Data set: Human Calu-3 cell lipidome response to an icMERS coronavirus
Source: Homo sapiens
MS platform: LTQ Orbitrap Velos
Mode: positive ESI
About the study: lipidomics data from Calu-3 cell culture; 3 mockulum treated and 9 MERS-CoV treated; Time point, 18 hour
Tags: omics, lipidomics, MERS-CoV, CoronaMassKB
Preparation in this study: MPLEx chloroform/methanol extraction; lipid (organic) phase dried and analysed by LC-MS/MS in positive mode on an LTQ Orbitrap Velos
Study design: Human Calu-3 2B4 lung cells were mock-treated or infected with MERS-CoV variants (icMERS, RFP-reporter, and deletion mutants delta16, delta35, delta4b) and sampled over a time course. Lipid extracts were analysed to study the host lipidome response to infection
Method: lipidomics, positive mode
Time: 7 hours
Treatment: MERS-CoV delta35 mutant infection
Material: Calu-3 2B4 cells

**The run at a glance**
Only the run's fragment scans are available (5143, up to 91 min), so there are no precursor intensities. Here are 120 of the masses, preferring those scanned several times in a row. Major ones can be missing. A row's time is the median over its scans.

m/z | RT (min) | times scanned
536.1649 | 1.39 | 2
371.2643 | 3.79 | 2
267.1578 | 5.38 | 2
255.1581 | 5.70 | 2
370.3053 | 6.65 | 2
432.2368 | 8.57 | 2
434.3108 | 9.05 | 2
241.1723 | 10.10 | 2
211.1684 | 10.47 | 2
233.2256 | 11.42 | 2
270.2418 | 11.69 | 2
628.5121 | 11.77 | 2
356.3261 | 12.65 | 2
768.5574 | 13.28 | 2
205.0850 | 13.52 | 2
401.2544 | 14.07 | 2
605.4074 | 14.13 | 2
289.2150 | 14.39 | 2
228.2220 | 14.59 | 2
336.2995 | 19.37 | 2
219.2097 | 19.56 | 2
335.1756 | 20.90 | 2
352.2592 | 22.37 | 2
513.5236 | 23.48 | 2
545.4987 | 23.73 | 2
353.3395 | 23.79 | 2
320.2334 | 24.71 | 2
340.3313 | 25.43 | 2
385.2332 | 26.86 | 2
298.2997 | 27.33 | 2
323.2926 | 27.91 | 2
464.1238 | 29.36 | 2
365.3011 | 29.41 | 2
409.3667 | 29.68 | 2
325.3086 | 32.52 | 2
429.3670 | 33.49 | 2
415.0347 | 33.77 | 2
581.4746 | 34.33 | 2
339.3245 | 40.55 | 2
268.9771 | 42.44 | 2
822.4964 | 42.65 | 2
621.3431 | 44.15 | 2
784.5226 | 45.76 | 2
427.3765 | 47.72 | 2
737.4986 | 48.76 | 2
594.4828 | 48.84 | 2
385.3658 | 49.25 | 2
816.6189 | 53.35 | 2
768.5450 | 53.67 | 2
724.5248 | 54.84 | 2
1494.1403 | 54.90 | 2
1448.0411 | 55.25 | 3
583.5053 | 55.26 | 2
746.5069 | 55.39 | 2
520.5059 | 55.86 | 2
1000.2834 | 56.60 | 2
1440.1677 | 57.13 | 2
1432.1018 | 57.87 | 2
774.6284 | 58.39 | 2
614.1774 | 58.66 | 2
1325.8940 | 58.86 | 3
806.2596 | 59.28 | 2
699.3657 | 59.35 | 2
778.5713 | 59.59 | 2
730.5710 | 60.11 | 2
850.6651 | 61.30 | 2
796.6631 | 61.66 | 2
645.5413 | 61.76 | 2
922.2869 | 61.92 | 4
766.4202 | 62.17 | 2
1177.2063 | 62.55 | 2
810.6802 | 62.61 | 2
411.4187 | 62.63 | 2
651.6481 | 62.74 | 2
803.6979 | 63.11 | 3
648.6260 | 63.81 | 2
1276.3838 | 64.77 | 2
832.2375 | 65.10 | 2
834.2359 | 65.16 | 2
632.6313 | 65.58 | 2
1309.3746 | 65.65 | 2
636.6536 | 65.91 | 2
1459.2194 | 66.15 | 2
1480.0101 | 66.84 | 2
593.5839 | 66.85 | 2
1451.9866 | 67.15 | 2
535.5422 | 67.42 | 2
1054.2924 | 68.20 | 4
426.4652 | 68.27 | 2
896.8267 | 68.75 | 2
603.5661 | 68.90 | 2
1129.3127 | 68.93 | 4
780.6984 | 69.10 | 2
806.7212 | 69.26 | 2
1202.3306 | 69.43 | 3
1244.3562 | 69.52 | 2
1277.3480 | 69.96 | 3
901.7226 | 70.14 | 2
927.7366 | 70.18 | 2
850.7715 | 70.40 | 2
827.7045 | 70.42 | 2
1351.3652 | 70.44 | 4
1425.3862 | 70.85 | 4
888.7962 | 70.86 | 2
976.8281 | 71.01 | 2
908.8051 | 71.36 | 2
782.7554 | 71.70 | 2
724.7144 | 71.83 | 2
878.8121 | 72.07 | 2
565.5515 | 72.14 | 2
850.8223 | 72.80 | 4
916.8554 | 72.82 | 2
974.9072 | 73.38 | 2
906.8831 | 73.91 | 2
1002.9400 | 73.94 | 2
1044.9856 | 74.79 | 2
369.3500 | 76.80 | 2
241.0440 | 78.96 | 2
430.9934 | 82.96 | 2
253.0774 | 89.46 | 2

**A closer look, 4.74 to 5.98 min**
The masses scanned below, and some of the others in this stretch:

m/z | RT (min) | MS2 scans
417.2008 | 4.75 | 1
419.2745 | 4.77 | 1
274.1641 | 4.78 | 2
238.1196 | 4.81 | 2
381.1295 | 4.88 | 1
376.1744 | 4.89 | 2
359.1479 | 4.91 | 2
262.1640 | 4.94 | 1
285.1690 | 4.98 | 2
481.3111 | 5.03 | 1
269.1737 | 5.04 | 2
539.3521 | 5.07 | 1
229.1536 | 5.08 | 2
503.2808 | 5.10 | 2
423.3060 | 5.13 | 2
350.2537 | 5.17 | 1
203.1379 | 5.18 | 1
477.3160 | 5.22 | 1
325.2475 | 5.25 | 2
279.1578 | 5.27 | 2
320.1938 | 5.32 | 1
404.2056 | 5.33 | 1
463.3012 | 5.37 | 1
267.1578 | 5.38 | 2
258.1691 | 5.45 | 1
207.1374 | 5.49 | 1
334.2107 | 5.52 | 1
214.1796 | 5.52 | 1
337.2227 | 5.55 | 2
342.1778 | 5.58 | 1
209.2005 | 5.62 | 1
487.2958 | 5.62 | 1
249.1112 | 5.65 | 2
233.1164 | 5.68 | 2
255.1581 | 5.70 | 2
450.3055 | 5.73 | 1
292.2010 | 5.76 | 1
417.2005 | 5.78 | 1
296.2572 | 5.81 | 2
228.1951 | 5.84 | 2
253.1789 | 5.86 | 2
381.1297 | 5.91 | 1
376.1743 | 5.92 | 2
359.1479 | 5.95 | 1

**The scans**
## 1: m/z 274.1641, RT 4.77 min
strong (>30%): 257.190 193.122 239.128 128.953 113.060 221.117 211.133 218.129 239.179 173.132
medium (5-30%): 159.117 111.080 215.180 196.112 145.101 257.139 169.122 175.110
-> Mass differences fit NH3 to 257.139, H2O + NH3 to 239.128. Ion formula C13H24NO5+; adduct and structure open. Estimated probability 0.94.

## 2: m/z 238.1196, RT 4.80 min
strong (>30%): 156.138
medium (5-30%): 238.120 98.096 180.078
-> Low-mass fragments fit 156.138 C9H18NO+, 98.096 C6H12N+. Candidate ion formulas, none certain: C9H21NO4P+, score 0.21.

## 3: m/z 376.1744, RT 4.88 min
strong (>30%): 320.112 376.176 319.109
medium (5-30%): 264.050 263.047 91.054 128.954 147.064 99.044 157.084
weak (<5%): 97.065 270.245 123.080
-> Mass differences fit C4H8 to 320.112. Ion formula probably C20H26NO6+. This scan alone may not settle the call. Estimated probability 0.79.

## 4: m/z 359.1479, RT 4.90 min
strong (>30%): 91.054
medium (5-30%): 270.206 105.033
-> Ion C20H23O6+, likely [M+H]+ of C20H22O6; structure open. Estimated probability 0.78.

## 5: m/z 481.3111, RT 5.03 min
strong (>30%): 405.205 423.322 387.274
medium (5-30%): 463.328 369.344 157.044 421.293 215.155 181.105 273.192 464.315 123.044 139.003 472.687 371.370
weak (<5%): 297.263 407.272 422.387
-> Mass differences fit C2H4O2 to 421.293. Low-mass fragments fit 123.044 C7H7O2+.

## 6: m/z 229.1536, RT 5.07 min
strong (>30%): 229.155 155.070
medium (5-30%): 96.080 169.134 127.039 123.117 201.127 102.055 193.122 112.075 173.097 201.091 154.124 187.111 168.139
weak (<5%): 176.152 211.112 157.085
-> Mass differences fit C2H4O2 to 169.134. Ion formula C11H21N2O3+; adduct and structure open. This scan alone may not settle the call. Estimated probability 0.91.

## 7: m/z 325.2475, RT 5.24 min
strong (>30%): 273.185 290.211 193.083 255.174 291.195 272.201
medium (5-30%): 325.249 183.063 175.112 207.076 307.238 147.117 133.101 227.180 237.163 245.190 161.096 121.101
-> Mass differences fit H2O to 307.238, H2O + NH3 to 290.211. Ion formula probably C18H33N2O3+. This scan alone may not settle the call. Estimated probability 0.80.
Possible structures for C18H29NO3 [M+NH4]+ (probability):
CC1=C2CC3C(CC2(C)CCC1)OC(=O)C3CNCCCO: 0.07
C=C1CCCC2(C)CC3OC(=O)C(CNCCCO)C3CC12: 0.06
not listed: 0.87

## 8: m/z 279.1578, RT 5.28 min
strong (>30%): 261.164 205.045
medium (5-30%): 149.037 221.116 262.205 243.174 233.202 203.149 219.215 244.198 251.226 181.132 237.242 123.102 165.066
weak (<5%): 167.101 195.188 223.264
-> Ion formula probably C16H23O4+. Much of the strong signal is not assigned to this ion.

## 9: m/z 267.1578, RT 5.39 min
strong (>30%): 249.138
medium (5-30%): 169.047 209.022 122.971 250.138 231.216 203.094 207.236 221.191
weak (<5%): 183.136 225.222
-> Ion formula C15H23O4+; adduct and structure open. This scan alone may not settle the call. Much of the strong signal is not assigned to this ion.

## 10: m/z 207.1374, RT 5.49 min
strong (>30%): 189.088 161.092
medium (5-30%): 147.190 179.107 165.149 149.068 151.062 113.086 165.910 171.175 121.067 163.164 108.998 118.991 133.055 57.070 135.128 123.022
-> Mass differences fit C2H4 to 179.107. Ion formula C13H19O2+; adduct and structure open. This scan alone may not settle the call. Much of the strong signal is not assigned to this ion.

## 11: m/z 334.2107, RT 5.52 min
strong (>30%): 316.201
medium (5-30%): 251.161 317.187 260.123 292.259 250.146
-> Mass differences fit H2O to 316.201. Ion formula probably C18H28N3O3+. Estimated probability 0.88.

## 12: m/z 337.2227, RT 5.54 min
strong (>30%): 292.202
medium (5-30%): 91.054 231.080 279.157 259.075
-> Mass differences fit CH3NO to 292.202. Low-mass fragments fit 91.054 C7H7+. Commonly read as 91.054 (benzyl or tropylium), though other structures fit.

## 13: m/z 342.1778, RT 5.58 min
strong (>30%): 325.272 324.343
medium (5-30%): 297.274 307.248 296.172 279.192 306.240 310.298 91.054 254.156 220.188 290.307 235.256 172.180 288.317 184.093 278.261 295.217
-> Low-mass fragments fit 91.054 C7H7+.

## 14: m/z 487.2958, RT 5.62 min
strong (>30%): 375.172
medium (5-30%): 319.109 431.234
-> [M+H]+ of C29H43O4P; best candidate, uncertain: CC(C)(C)c1cc2c(c(C(C)(C)C)c1)OP(=O)(O)Oc1c(cc(C(C)(C)C)cc1C(C)(C)C)C2. Estimated probability 0.52. Likely class: Organic phosphoric acids and derivatives.
Possible structures for C29H43O4P [M+H]+ (probability):
CC(C)(C)c1cc2c(c(C(C)(C)C)c1)OP(=O)(O)Oc1c(cc(C(C)(C)C)cc1C(C)(C)C)C2: 0.52
not listed: 0.48

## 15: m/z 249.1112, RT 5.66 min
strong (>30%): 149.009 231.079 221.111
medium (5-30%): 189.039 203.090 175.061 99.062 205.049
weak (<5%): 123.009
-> Ion formula C14H17O4+; adduct and structure open. This scan alone may not settle the call. Much of the strong signal is not assigned to this ion.

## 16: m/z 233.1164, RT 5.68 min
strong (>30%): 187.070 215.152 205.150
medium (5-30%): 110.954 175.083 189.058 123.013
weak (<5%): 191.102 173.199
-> Ion formula C14H17O3+; adduct and structure open. This scan alone may not settle the call. Much of the strong signal is not assigned to this ion.

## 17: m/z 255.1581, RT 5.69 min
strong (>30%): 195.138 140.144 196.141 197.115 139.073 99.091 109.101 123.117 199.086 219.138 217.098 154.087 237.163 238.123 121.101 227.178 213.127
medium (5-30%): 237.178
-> Mass differences fit 2 H2O to 219.138, C2H4O2 to 195.138, C5H8O4 to 123.117, C6H10O4 to 109.101. Ion formula probably C14H23O4+.

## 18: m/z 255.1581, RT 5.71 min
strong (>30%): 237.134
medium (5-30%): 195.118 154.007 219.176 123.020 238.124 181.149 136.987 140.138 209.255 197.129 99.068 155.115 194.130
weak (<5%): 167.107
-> Ion formula probably C14H23O4+. This scan alone may not settle the call. Much of the strong signal is not assigned to this ion.

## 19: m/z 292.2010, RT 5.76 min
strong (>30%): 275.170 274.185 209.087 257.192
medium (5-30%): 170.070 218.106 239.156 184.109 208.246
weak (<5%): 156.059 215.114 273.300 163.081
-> Ion formula probably C16H26N3O2+. This scan alone may not settle the call. Much of the strong signal is not assigned to this ion.

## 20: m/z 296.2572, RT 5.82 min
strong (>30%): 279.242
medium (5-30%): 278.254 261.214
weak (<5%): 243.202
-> Ion formula C18H34NO2+; adduct and structure open. This scan alone may not settle the call. Much of the strong signal is not assigned to this ion.

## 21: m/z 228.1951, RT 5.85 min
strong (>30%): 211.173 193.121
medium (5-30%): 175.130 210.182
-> Ion formula C13H26NO2+; adduct and structure open. This scan alone may not settle the call. Much of the strong signal is not assigned to this ion.

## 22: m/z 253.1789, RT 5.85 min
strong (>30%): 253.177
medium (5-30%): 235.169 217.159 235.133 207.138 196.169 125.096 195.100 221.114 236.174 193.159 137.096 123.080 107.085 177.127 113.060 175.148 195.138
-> Mass differences fit H2O to 235.169, 2 H2O to 217.159, C2H6O to 207.138, C2H4O2 to 193.159. Low-mass fragments fit 137.096 C9H13O+, 125.096 C8H13O+, 123.080 C8H11O+, 113.060 C6H9O2+, 107.085 C8H11+.

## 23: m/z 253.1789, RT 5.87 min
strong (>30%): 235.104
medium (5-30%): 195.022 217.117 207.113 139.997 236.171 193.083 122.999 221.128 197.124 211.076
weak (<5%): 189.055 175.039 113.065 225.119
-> Ion formula C15H25O3+; adduct and structure open. This scan alone may not settle the call. Much of the strong signal is not assigned to this ion.

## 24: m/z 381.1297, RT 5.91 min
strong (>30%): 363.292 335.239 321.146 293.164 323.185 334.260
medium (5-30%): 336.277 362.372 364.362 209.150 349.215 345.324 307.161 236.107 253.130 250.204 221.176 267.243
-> Ion formula probably C20H22NaO6+.

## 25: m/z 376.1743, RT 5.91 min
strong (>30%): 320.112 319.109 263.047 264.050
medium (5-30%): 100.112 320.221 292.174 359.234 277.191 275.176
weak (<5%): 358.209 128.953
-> Mass differences fit C4H8 to 320.112. Ion formula probably C20H26NO6+. This scan alone may not settle the call. Estimated probability 0.69.

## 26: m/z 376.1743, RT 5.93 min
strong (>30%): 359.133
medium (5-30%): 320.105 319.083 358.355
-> Ion formula probably C20H26NO6+. This scan alone may not settle the call.

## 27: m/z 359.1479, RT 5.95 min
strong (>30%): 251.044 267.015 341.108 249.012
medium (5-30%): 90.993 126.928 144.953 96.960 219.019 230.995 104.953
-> Ion formula probably C20H23O6+. This scan alone may not settle the call. Much of the strong signal is not assigned to this ion.

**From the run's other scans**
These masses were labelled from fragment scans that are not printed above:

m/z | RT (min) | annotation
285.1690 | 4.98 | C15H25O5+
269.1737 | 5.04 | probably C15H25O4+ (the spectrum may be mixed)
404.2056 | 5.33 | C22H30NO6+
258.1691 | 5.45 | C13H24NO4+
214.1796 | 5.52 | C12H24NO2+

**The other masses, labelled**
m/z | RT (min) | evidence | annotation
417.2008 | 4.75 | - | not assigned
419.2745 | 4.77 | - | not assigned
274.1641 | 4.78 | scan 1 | C13H24NO5+
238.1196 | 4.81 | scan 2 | not assigned
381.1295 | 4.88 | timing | probably [M+Na]+ of the molecule that gives 359.1479 (C20H22O6)
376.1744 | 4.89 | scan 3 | tentatively C20H26NO6+
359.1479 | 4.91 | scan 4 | probably C20H22O6 [M+H]+
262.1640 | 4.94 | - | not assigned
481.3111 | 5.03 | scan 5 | not assigned
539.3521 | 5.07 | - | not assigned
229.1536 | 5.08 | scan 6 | probably C11H21N2O3+
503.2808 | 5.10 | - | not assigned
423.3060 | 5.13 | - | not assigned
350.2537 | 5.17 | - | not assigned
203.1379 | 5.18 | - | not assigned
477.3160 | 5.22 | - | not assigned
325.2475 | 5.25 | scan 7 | tentatively C18H33N2O3+
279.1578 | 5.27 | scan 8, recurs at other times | tentatively C16H23O4+ (the spectrum may be mixed) (perhaps background, or a peak's tail)
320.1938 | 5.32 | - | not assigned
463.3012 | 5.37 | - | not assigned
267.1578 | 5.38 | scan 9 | probably C15H23O4+ (the spectrum may be mixed)
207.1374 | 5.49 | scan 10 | probably C13H19O2+ (the spectrum may be mixed)
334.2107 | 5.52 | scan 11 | tentatively C18H28N3O3+
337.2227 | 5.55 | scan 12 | not assigned
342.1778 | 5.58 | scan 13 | not assigned
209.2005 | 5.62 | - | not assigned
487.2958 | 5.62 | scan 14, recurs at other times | tentatively CC(C)(C)c1cc2c(c(C(C)(C)C)c1)OP(=O)(O)Oc1c(cc(C(C)(C)C)cc1C(C)(C)C)C2, C29H43O4P [M+H]+, usually a lab contaminant (perhaps background, or a peak's tail)
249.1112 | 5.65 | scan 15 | probably C14H17O4+ (the spectrum may be mixed)
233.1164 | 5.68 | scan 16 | probably C14H17O3+ (the spectrum may be mixed)
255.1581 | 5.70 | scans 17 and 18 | tentatively C14H23O4+
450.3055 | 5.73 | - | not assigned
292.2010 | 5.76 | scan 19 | tentatively C16H26N3O2+ (the spectrum may be mixed)
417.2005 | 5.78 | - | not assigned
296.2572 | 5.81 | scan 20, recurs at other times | probably C18H34NO2+ (the spectrum may be mixed) (perhaps background, or a peak's tail)
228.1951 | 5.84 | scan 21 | probably C13H26NO2+ (the spectrum may be mixed)
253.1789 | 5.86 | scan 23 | probably C15H25O3+ (the spectrum may be mixed)
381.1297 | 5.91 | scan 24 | tentatively C20H22NaO6+
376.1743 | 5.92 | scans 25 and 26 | tentatively C20H26NO6+
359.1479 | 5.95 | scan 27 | tentatively C20H23O6+ (the spectrum may be mixed)

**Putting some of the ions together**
- At 4.91 min, 2 masses probably come from one molecule, C20H22O6: 359.1479 [M+H]+ and 381.1295 [M+Na]+.